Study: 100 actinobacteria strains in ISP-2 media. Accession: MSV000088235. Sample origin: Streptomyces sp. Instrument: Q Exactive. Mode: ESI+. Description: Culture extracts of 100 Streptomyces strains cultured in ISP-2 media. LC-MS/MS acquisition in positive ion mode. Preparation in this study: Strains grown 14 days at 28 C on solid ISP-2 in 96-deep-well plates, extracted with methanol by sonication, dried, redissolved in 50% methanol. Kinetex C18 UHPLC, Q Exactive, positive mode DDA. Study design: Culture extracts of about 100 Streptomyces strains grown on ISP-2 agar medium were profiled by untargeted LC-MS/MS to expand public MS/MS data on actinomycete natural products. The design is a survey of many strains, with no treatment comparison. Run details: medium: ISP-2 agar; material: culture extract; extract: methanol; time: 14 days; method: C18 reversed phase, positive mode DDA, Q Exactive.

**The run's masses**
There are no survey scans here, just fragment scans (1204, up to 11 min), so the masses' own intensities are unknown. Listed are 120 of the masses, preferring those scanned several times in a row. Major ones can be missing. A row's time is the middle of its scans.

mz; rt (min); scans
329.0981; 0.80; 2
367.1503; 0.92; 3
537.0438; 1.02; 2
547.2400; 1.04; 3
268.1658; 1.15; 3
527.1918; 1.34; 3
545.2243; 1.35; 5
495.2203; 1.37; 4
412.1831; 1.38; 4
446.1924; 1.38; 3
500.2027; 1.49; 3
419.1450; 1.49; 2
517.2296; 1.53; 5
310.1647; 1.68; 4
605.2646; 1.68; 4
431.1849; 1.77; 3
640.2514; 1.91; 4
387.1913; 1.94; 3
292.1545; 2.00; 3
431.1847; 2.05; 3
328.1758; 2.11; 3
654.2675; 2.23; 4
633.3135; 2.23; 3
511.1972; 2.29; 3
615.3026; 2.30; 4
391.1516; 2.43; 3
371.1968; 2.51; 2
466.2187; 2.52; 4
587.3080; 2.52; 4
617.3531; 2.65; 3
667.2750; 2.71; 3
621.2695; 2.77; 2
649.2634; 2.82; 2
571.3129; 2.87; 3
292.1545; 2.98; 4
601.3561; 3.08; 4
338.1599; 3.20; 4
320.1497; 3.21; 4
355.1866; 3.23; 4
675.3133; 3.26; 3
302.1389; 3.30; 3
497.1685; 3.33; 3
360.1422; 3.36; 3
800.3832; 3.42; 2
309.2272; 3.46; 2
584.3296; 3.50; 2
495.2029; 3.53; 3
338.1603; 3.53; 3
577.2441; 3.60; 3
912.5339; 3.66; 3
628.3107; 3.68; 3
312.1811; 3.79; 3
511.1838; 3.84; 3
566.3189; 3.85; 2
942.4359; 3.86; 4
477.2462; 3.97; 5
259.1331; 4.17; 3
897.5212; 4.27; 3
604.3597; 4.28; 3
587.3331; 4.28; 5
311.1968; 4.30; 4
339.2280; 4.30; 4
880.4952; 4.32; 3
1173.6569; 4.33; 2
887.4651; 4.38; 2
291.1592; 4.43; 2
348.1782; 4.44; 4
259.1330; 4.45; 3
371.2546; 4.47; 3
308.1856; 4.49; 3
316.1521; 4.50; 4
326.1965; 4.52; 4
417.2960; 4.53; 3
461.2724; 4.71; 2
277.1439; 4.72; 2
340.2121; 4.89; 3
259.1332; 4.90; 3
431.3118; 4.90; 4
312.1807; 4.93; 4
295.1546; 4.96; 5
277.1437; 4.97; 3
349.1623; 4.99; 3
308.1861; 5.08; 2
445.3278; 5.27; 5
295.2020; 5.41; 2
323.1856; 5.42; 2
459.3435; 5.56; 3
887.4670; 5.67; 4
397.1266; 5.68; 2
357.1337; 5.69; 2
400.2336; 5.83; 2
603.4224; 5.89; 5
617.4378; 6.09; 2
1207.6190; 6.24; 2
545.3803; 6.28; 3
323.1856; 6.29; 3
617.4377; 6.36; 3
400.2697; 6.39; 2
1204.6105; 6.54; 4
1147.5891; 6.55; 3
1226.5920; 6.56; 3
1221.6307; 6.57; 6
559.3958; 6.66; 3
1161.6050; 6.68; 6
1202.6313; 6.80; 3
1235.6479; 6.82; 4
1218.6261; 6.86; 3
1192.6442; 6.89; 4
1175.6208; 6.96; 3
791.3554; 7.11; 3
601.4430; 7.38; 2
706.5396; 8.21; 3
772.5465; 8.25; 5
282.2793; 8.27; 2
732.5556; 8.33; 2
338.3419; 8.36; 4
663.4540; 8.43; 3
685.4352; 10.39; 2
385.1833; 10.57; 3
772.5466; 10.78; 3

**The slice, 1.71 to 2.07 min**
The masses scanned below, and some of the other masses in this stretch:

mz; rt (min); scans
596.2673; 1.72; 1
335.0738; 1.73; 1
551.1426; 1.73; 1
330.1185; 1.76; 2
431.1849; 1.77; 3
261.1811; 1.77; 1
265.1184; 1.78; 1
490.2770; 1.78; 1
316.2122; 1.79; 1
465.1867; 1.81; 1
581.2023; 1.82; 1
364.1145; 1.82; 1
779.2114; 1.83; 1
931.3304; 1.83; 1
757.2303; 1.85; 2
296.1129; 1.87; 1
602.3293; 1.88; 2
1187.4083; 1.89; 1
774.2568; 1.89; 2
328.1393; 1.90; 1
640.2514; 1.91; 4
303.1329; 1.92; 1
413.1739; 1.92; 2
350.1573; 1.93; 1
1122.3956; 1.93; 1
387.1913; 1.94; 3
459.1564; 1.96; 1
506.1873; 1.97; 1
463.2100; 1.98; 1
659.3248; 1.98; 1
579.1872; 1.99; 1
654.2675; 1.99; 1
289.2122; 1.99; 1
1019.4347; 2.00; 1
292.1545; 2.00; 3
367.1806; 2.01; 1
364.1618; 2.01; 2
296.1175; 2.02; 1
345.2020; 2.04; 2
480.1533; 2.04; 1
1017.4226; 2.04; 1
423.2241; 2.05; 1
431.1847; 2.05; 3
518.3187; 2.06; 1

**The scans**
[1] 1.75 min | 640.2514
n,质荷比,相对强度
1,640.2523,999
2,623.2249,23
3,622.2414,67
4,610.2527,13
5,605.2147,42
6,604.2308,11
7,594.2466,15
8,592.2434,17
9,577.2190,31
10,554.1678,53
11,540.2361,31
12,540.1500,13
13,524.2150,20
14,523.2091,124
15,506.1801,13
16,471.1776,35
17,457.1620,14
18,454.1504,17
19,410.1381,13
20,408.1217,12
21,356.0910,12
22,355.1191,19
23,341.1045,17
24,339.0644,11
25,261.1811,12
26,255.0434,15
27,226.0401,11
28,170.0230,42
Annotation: Mass differences fit NH3 to 623.2249, H2O to 622.2414, H2O + NH3 to 605.2147, CH2O2 to 594.2466. Candidate ion formulas, none certain: C35H39NNaO9+, score 0.36; C32H38N3O11+, score 0.12.

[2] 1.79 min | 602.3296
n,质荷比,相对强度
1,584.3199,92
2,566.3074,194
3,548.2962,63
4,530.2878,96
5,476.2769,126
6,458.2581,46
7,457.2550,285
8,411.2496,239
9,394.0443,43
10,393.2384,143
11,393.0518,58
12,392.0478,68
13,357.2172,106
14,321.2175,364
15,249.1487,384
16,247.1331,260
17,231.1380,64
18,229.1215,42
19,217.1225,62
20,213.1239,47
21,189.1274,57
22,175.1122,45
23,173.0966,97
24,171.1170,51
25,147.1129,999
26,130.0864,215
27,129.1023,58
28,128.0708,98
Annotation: Mass differences fit 2 H2O to 566.3074. Small ions: 171.1170 C13H15+, 147.1129 C6H15N2O2+, 130.0864 C6H12NO2+, 128.0708 C6H10NO2+. Candidate ion formulas, none certain: C28H48N3O11+, score 0.11.

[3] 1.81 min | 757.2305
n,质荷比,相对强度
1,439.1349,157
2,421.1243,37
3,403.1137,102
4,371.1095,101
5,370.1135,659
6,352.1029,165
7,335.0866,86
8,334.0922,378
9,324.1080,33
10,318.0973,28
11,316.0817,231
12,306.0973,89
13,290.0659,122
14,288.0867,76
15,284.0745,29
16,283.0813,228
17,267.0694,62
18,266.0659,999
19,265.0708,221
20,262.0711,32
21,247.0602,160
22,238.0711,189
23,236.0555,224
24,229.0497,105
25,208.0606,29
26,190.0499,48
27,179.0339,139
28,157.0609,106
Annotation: Small ions: 157.0609 C6H9N2O3+. Candidate ion formulas, none certain: C32H41N2O19+, score 0.23.

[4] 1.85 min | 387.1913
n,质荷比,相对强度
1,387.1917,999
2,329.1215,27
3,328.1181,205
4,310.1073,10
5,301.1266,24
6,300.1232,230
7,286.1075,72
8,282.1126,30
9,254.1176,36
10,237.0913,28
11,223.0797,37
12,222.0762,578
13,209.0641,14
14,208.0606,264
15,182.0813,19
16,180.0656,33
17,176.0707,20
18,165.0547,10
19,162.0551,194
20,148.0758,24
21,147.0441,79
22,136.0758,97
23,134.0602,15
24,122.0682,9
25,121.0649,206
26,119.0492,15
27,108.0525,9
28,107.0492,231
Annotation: Likely formula C21H27N2O5 ([M]+, ion C21H27N2O5+). Estimated probability 0.95.
Peaks:
  387.1917 = C21H27N2O5+ precursor
  328.1181 = C18H18NO5+
  300.1232 = C17H18NO4+
  286.1075 = C16H16NO4+
  282.1126 = C17H16NO3+
  254.1176 = C16H16NO2+
  237.0913 = C16H13O2+
  222.0762 = C11H12NO4+
  208.0606 = C10H10NO4+
  180.0656 = C9H10NO3+
  162.0551 = C9H8NO2+
  148.0758 = C9H10NO+
  147.0441 = C9H7O2+
  136.0758 = C8H10NO+
  121.0649 = C8H9O+
  107.0492 = C7H7O+
Candidates for C21H27N2O5 [M]+, with the chance of each:
  0.22 C[N+](C)(C)C(Cc1ccc(O)cc1)C(=O)NC(Cc1ccc(O)cc1)C(=O)O (in silico)
  0.78 not listed

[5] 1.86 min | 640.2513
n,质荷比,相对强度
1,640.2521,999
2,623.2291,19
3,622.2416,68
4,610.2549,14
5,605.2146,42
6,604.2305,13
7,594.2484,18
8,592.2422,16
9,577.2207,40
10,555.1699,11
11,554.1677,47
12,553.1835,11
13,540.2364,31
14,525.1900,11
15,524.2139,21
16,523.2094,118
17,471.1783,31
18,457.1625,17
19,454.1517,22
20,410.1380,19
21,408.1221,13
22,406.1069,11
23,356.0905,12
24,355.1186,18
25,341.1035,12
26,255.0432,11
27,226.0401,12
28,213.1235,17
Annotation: Mass differences fit H2O to 622.2416, H2O + NH3 to 605.2146, 2 H2O to 604.2305, CH2O2 to 594.2484. Candidate ion formulas, none certain: C32H38N3O11+, score 0.09.

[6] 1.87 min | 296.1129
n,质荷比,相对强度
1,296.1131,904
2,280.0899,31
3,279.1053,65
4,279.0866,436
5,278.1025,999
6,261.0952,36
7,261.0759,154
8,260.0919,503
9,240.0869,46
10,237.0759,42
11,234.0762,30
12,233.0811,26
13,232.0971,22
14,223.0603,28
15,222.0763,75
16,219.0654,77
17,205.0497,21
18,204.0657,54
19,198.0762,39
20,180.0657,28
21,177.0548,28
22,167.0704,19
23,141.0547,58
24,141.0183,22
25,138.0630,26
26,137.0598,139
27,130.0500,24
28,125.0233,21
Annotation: Likely formula C14H17NO6 ([M+H]+, ion C14H18NO6+). Estimated probability 0.95.
Peaks:
  296.1131 = C14H18NO6+ precursor
  279.0866 = C14H15O6+
  278.1025 = C14H16NO5+
  261.0759 = C14H13O5+
  260.0919 = C14H14NO4+
  240.0869 = C11H14NO5+
  237.0759 = C12H13O5+
  222.0763 = C11H12NO4+
  219.0654 = C12H11O4+
  204.0657 = C11H10NO3+
  141.0547 = C7H9O3+
  137.0598 = C8H9O2+

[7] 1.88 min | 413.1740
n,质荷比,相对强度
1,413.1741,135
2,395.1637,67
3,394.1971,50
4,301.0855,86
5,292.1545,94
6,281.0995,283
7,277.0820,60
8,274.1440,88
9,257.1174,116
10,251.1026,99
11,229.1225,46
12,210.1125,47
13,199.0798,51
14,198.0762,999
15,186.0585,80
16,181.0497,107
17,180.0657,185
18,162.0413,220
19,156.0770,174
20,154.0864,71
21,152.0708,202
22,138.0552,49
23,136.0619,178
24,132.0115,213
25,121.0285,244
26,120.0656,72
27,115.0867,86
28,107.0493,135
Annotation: Ion formula probably C19H29N2O6S+. Estimated probability 0.74.
Peaks:
  413.1741 = C19H29N2O6S+ precursor
  395.1637 = C19H27N2O5S+
  301.0855 = C12H17N2O5S+
  292.1545 = C16H22NO4+
  281.0995 = C18H17OS+
  277.0820 = C13H13N2O5+
  274.1440 = C16H20NO3+
  251.1026 = C12H15N2O4+
  229.1225 = C15H17O2+
  210.1125 = C11H16NO3+
  198.0762 = C9H12NO4+
  186.0585 = C8H12NO2S+
  181.0497 = C9H9O4+
  180.0657 = C9H10NO3+
  154.0864 = C8H12NO2+
  152.0708 = C8H10NO2+
  138.0552 = C7H8NO2+
  132.0115 = C4H6NO2S+
  121.0285 = C7H5O2+
  120.0656 = C4H10NO3+
  115.0867 = C5H11N2O+
  107.0493 = C7H7O+

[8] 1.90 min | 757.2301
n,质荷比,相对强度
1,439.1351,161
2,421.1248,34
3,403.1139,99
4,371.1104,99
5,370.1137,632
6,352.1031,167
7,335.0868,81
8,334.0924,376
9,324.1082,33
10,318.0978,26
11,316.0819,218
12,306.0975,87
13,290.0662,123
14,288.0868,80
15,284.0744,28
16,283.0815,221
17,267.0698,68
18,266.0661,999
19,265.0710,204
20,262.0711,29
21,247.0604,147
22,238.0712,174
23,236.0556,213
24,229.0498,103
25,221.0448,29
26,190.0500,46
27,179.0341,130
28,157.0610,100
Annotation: Small ions: 157.0610 C6H9N2O3+. Candidate ion formulas, none certain: C32H41N2O19+, score 0.23.

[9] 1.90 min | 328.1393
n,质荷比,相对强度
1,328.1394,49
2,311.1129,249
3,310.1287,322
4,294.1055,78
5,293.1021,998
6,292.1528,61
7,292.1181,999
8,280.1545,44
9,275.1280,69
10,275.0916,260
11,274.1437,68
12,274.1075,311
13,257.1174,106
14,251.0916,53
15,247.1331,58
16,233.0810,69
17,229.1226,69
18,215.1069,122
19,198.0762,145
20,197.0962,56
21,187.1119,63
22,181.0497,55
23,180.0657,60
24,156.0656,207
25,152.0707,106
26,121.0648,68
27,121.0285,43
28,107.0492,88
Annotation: Likely formula C15H21NO7 ([M+H]+, ion C15H22NO7+). Estimated probability 0.83.
Peaks:
  328.1394 = C15H22NO7+ precursor
  311.1129 = C15H19O7+
  310.1287 = C15H20NO6+
  293.1021 = C15H17O6+
  292.1181 = C15H18NO5+
  275.0916 = C15H15O5+
  274.1075 = C15H16NO4+
  251.0916 = C13H15O5+
  233.0810 = C13H13O4+
  215.1069 = C14H15O2+
  198.0762 = C9H12NO4+
  197.0962 = C14H13O+
  187.1119 = C13H15O+
  181.0497 = C9H9O4+
  180.0657 = C9H10NO3+
  156.0656 = C7H10NO3+
  152.0707 = C8H10NO2+
  121.0648 = C8H9O+
  121.0285 = C7H5O2+
  107.0492 = C7H7O+

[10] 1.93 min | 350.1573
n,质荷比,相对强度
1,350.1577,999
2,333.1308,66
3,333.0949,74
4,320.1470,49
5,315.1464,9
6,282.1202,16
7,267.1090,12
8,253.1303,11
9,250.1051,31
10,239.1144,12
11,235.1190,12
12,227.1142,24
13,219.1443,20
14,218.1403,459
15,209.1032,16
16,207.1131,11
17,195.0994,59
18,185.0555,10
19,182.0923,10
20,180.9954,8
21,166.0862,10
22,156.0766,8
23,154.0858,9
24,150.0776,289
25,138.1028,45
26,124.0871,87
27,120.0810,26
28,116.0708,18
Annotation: Ion formula probably C16H25NNaO6+. This ion alone may not settle the call.

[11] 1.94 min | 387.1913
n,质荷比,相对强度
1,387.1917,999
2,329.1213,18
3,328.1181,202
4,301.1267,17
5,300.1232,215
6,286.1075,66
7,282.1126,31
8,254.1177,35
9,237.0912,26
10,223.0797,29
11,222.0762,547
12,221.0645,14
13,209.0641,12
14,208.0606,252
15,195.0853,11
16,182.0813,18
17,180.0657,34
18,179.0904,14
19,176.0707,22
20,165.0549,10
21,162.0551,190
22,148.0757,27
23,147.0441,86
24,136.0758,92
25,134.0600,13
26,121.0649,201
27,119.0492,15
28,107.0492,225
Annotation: Likely formula C21H27N2O5 ([M]+, ion C21H27N2O5+). Estimated probability 0.95. Likely class: Carboxylic acids and derivatives.
Peaks:
  387.1917 = C21H27N2O5+ precursor
  328.1181 = C18H18NO5+
  300.1232 = C17H18NO4+
  286.1075 = C16H16NO4+
  282.1126 = C17H16NO3+
  254.1177 = C16H16NO2+
  237.0912 = C16H13O2+
  222.0762 = C11H12NO4+
  208.0606 = C10H10NO4+
  180.0657 = C9H10NO3+
  162.0551 = C9H8NO2+
  148.0757 = C9H10NO+
  147.0441 = C9H7O2+
  136.0758 = C8H10NO+
  121.0649 = C8H9O+
  107.0492 = C7H7O+
Candidates for C21H27N2O5 [M]+, with the chance of each:
  0.22 C[N+](C)(C)C(Cc1ccc(O)cc1)C(=O)NC(Cc1ccc(O)cc1)C(=O)O (in silico)
  0.78 not listed

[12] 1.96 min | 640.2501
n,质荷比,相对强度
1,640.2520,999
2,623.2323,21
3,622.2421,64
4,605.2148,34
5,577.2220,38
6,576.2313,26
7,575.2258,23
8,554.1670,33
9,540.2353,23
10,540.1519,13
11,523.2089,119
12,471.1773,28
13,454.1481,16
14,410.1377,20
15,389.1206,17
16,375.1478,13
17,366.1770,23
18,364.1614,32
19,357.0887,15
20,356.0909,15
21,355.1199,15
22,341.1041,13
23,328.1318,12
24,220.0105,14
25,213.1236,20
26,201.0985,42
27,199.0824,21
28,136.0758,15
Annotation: Ion C31H33F3N7O5+; neutral C31H32F3N7O5, RDBE 18; structure open.
Peaks:
  640.2520 = C31H33F3N7O5+ precursor
  622.2421 = C31H31F3N7O4+
  605.2148 = C31H28F3N6O4+
  577.2220 = C29H29F2N7O4+•
  554.1670 = C27H23F3N5O5+
  199.0824 = C7H11N4O3+
  136.0758 = C8H10NO+

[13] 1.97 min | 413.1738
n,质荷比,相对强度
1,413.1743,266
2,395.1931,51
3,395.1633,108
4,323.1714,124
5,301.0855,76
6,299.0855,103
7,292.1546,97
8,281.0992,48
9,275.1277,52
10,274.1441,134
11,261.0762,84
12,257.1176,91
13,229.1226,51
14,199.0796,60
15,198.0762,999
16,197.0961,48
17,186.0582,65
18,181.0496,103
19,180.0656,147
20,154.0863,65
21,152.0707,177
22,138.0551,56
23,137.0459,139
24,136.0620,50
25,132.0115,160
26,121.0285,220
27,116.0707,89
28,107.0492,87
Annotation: Ion formula probably C19H29N2O6S+. Estimated probability 0.74.
Peaks:
  413.1743 = C19H29N2O6S+ precursor
  395.1633 = C19H27N2O5S+
  323.1714 = C17H25NO5+•
  301.0855 = C12H17N2O5S+
  299.0855 = C16H15N2O2S+
  292.1546 = C16H22NO4+
  281.0992 = C18H17OS+
  275.1277 = C16H19O4+
  274.1441 = C16H20NO3+
  261.0762 = C14H13O5+
  229.1226 = C15H17O2+
  198.0762 = C9H12NO4+
  186.0582 = C8H12NO2S+
  181.0496 = C9H9O4+
  180.0656 = C9H10NO3+
  154.0863 = C8H12NO2+
  152.0707 = C8H10NO2+
  138.0551 = C7H8NO2+
  132.0115 = C4H6NO2S+
  121.0285 = C7H5O2+
  116.0707 = C5H10NO2+
  107.0492 = C7H7O+

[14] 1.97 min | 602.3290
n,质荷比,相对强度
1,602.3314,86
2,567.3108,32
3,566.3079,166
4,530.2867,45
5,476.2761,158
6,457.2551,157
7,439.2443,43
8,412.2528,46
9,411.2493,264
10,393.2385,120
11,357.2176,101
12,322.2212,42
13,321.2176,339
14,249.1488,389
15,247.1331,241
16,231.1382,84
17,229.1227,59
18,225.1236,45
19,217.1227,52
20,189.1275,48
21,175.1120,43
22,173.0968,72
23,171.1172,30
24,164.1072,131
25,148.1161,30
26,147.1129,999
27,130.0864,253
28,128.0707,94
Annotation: Mass differences fit 2 H2O to 566.3079. Small ions: 147.1129 C6H15N2O2+, 130.0864 C6H12NO2+. Candidate ion formulas, none certain: C28H48N3O11+, score 0.25; C29H44N7O7+, score 0.08.

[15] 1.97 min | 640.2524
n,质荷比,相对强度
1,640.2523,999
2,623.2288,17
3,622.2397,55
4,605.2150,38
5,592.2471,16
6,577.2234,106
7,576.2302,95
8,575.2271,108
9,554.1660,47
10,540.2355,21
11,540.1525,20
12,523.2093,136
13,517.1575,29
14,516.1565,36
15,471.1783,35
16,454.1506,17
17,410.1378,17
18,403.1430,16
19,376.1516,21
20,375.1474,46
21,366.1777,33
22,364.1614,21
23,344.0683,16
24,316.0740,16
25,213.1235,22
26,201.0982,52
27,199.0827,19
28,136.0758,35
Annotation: Formula C30H34FN7O8 ([M+H]+), rings plus double bonds: 17. No structure assigned.
Peaks:
  640.2523 = C30H35FN7O8+ precursor
  623.2288 = C30H32FN6O8+
  622.2397 = C30H33FN7O7+
  605.2150 = C30H30FN6O7+
  577.2234 = C29H30FN6O6+
  576.2302 = C29H32N6O7+•
  554.1660 = C26H25FN5O8+
  540.1525 = C25H23FN5O8+
  517.1575 = C26H23N5O7+•
  516.1565 = C28H23FN3O6+
  201.0982 = C7H13N4O3+
  199.0827 = C7H11N4O3+
  136.0758 = C8H10NO+

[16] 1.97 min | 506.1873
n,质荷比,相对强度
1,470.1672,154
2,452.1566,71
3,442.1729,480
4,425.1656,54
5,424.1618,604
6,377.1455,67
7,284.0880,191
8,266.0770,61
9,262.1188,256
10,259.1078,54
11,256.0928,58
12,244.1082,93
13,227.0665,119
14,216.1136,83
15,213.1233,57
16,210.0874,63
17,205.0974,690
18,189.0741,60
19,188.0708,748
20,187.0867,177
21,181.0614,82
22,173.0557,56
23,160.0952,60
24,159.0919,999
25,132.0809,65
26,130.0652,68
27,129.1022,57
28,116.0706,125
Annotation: Likely formula C22H27N5O9 ([M+H]+, ion C22H28N5O9+). Estimated probability 1.00. Likely class: Polypeptides.
Peaks:
  470.1672 = C22H24N5O7+
  452.1566 = C22H22N5O6+
  442.1729 = C21H24N5O6+
  377.1455 = C17H21N4O6+
  284.0880 = C11H14N3O6+
  266.0770 = C11H12N3O5+
  262.1188 = C13H16N3O3+
  259.1078 = C14H15N2O3+
  256.0928 = C10H14N3O5+
  244.1082 = C13H14N3O2+
  227.0665 = C9H11N2O5+
  216.1136 = C12H14N3O+
  213.1233 = C10H17N2O3+
  210.0874 = C9H12N3O3+
  205.0974 = C11H13N2O2+
  188.0708 = C11H10NO2+
  187.0867 = C11H11N2O+
  181.0614 = C8H9N2O3+
  173.0557 = C6H9N2O4+
  159.0919 = C10H11N2+
  132.0809 = C9H10N+
  130.0652 = C9H8N+
  129.1022 = C6H13N2O+
  116.0706 = C5H10NO2+
Candidates for C22H27N5O9 [M+H]+, with the chance of each:
  0.16 NC(CCC(=O)O)C(=O)NC(CC(=O)O)C(=O)NCC(=O)NC(Cc1c[nH]c2ccccc12)C(=O)O (in silico)
  0.84 not listed

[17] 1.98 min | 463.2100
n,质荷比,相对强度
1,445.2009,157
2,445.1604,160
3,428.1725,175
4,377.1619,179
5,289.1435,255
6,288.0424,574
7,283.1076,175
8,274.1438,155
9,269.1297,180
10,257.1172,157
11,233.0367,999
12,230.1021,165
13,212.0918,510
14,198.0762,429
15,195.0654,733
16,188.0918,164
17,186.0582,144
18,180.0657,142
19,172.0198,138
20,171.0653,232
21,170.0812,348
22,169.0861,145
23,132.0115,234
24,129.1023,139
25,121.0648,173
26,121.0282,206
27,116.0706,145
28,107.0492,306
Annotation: Mass differences fit H2O to 445.2009, H2O + NH3 to 428.1725. Small ions: 116.0706 C5H10NO2+.

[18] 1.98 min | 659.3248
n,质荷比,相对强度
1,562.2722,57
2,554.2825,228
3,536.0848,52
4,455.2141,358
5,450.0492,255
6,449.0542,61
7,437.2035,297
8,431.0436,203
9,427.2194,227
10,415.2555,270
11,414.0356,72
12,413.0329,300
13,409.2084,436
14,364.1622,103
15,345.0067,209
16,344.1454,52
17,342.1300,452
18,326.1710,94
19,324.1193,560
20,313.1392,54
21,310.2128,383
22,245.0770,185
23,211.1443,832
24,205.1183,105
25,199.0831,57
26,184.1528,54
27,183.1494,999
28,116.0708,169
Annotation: Likely formula C28H46N6O12 ([M+H]+, ion C28H47N6O12+). Estimated probability 0.98.
Peaks:
  562.2722 = C23H40N5O11+
  554.2825 = C25H40N5O9+
  345.0067 = C8H5N6O10+
  326.1710 = C15H24N3O5+
  324.1193 = C14H18N3O6+
  313.1392 = C14H21N2O6+
  310.2128 = C16H28N3O3+
  245.0770 = C9H13N2O6+
  211.1443 = C11H19N2O2+
  205.1183 = C8H17N2O4+
  199.0831 = C7H11N4O3+
  183.1494 = C10H19N2O+
  116.0708 = C5H10NO2+

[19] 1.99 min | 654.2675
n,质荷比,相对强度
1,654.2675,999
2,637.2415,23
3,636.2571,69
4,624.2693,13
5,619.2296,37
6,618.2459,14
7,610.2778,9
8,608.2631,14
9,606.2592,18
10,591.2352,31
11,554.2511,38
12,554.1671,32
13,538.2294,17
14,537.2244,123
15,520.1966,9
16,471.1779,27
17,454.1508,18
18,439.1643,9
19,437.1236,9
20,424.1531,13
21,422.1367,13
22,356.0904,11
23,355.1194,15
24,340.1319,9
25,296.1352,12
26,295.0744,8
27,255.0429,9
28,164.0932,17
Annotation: Mass differences fit NH3 to 637.2415, H2O to 636.2571, H2O + NH3 to 619.2296, CH2O2 to 608.2631. Candidate ion formulas, none certain: C33H40N3O11+, score 0.26.

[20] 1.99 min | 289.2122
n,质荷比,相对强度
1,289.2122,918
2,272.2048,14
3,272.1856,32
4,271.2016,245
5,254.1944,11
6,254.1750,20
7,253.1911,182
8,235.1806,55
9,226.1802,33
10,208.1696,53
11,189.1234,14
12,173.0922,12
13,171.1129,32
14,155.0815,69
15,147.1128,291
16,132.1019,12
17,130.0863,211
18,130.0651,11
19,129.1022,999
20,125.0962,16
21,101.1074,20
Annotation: Likely formula C14H28N2O4 ([M+H]+, ion C14H29N2O4+). Estimated probability 0.99. Likely class: Carboxylic acids and derivatives.
Peaks:
  289.2122 = C14H29N2O4+ precursor
  271.2016 = C14H27N2O3+
  253.1911 = C14H25N2O2+
  235.1806 = C14H23N2O+
  208.1696 = C13H22NO+
  155.0815 = C7H11N2O2+
  147.1128 = C6H15N2O2+
  130.0863 = C6H12NO2+
  129.1022 = C6H13N2O+
Candidates for C14H28N2O4 [M+H]+, with the chance of each:
  0.17 CCCCCC(O)CC(=O)NC(CCCCN)C(=O)O (in silico)
  0.83 not listed

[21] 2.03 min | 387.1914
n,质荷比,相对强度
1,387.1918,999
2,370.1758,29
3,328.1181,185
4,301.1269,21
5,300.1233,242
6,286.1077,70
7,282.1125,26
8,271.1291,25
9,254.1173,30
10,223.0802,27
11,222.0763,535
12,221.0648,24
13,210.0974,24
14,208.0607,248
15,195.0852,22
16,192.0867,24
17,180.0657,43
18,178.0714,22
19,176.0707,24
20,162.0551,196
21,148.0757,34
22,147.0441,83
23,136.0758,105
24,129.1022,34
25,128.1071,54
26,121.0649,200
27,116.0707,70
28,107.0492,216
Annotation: Likely formula C21H27N2O5 ([M]+, ion C21H27N2O5+). Estimated probability 0.93. Likely class: Carboxylic acids and derivatives.
Peaks:
  387.1918 = C21H27N2O5+ precursor
  328.1181 = C18H18NO5+
  300.1233 = C17H18NO4+
  286.1077 = C16H16NO4+
  282.1125 = C17H16NO3+
  271.1291 = C12H19N2O5+
  254.1173 = C16H16NO2+
  222.0763 = C11H12NO4+
  208.0607 = C10H10NO4+
  192.0867 = C7H14NO5+
  180.0657 = C9H10NO3+
  178.0714 = C6H12NO5+
  176.0707 = C10H10NO2+
  162.0551 = C9H8NO2+
  148.0757 = C9H10NO+
  147.0441 = C9H7O2+
  136.0758 = C8H10NO+
  129.1022 = C6H13N2O+
  128.1071 = C7H14NO+
  121.0649 = C8H9O+
  116.0707 = C5H10NO2+
  107.0492 = C7H7O+
Candidates for C21H27N2O5 [M]+, with the chance of each:
  0.22 C[N+](C)(C)C(Cc1ccc(O)cc1)C(=O)NC(Cc1ccc(O)cc1)C(=O)O (in silico)
  0.78 not listed

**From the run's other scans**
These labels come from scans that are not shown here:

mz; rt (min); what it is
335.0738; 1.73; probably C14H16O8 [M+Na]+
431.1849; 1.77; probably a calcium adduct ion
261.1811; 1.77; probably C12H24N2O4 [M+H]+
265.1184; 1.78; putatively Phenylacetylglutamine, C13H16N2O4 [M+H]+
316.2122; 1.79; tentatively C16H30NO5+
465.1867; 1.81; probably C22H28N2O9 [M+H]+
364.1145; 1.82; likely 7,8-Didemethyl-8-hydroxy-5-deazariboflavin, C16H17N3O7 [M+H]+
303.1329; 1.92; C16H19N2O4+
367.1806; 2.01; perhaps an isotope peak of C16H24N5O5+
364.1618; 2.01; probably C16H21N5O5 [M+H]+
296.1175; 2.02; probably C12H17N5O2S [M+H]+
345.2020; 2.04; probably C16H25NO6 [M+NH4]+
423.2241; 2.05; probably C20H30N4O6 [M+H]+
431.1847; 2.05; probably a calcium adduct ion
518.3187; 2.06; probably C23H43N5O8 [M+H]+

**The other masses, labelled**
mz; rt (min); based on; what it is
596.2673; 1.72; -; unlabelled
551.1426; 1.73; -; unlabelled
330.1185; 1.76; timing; probably [M+NH4]+ of the molecule that gives 335.0738 (C14H16O8)
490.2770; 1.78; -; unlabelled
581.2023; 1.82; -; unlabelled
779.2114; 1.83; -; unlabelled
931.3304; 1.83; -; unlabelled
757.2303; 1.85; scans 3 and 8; unlabelled
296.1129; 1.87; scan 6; probably C14H17NO6 [M+H]+
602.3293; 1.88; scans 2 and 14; unlabelled
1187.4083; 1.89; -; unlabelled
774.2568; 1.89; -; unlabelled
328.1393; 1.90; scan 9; probably C15H21NO7 [M+H]+
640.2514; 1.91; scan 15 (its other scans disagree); probably C30H34FN7O8 [M+H]+
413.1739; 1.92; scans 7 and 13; tentatively C19H29N2O6S+
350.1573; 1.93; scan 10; tentatively C16H25NNaO6+
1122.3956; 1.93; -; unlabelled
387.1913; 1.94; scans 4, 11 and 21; probably C21H27N2O5 [M]+
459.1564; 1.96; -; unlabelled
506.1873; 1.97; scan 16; probably C22H27N5O9 [M+H]+
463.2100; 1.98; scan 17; unlabelled
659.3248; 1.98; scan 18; probably C28H46N6O12 [M+H]+
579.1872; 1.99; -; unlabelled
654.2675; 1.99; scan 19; unlabelled
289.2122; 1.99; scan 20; probably C14H28N2O4 [M+H]+
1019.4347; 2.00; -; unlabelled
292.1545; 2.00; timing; probably [M+H-2H2O]+ of the molecule that gives 345.2020 (C16H25NO6)
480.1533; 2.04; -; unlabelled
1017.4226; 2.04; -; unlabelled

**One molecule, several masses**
- At 1.73 min, 2 masses probably come from one molecule, C14H16O8: 335.0738 [M+Na]+ and 330.1185 [M+NH4]+.
- At 2.04 min, 2 masses probably come from one molecule, C16H25NO6: 345.2020 [M+NH4]+ and 292.1545 [M+H-2H2O]+.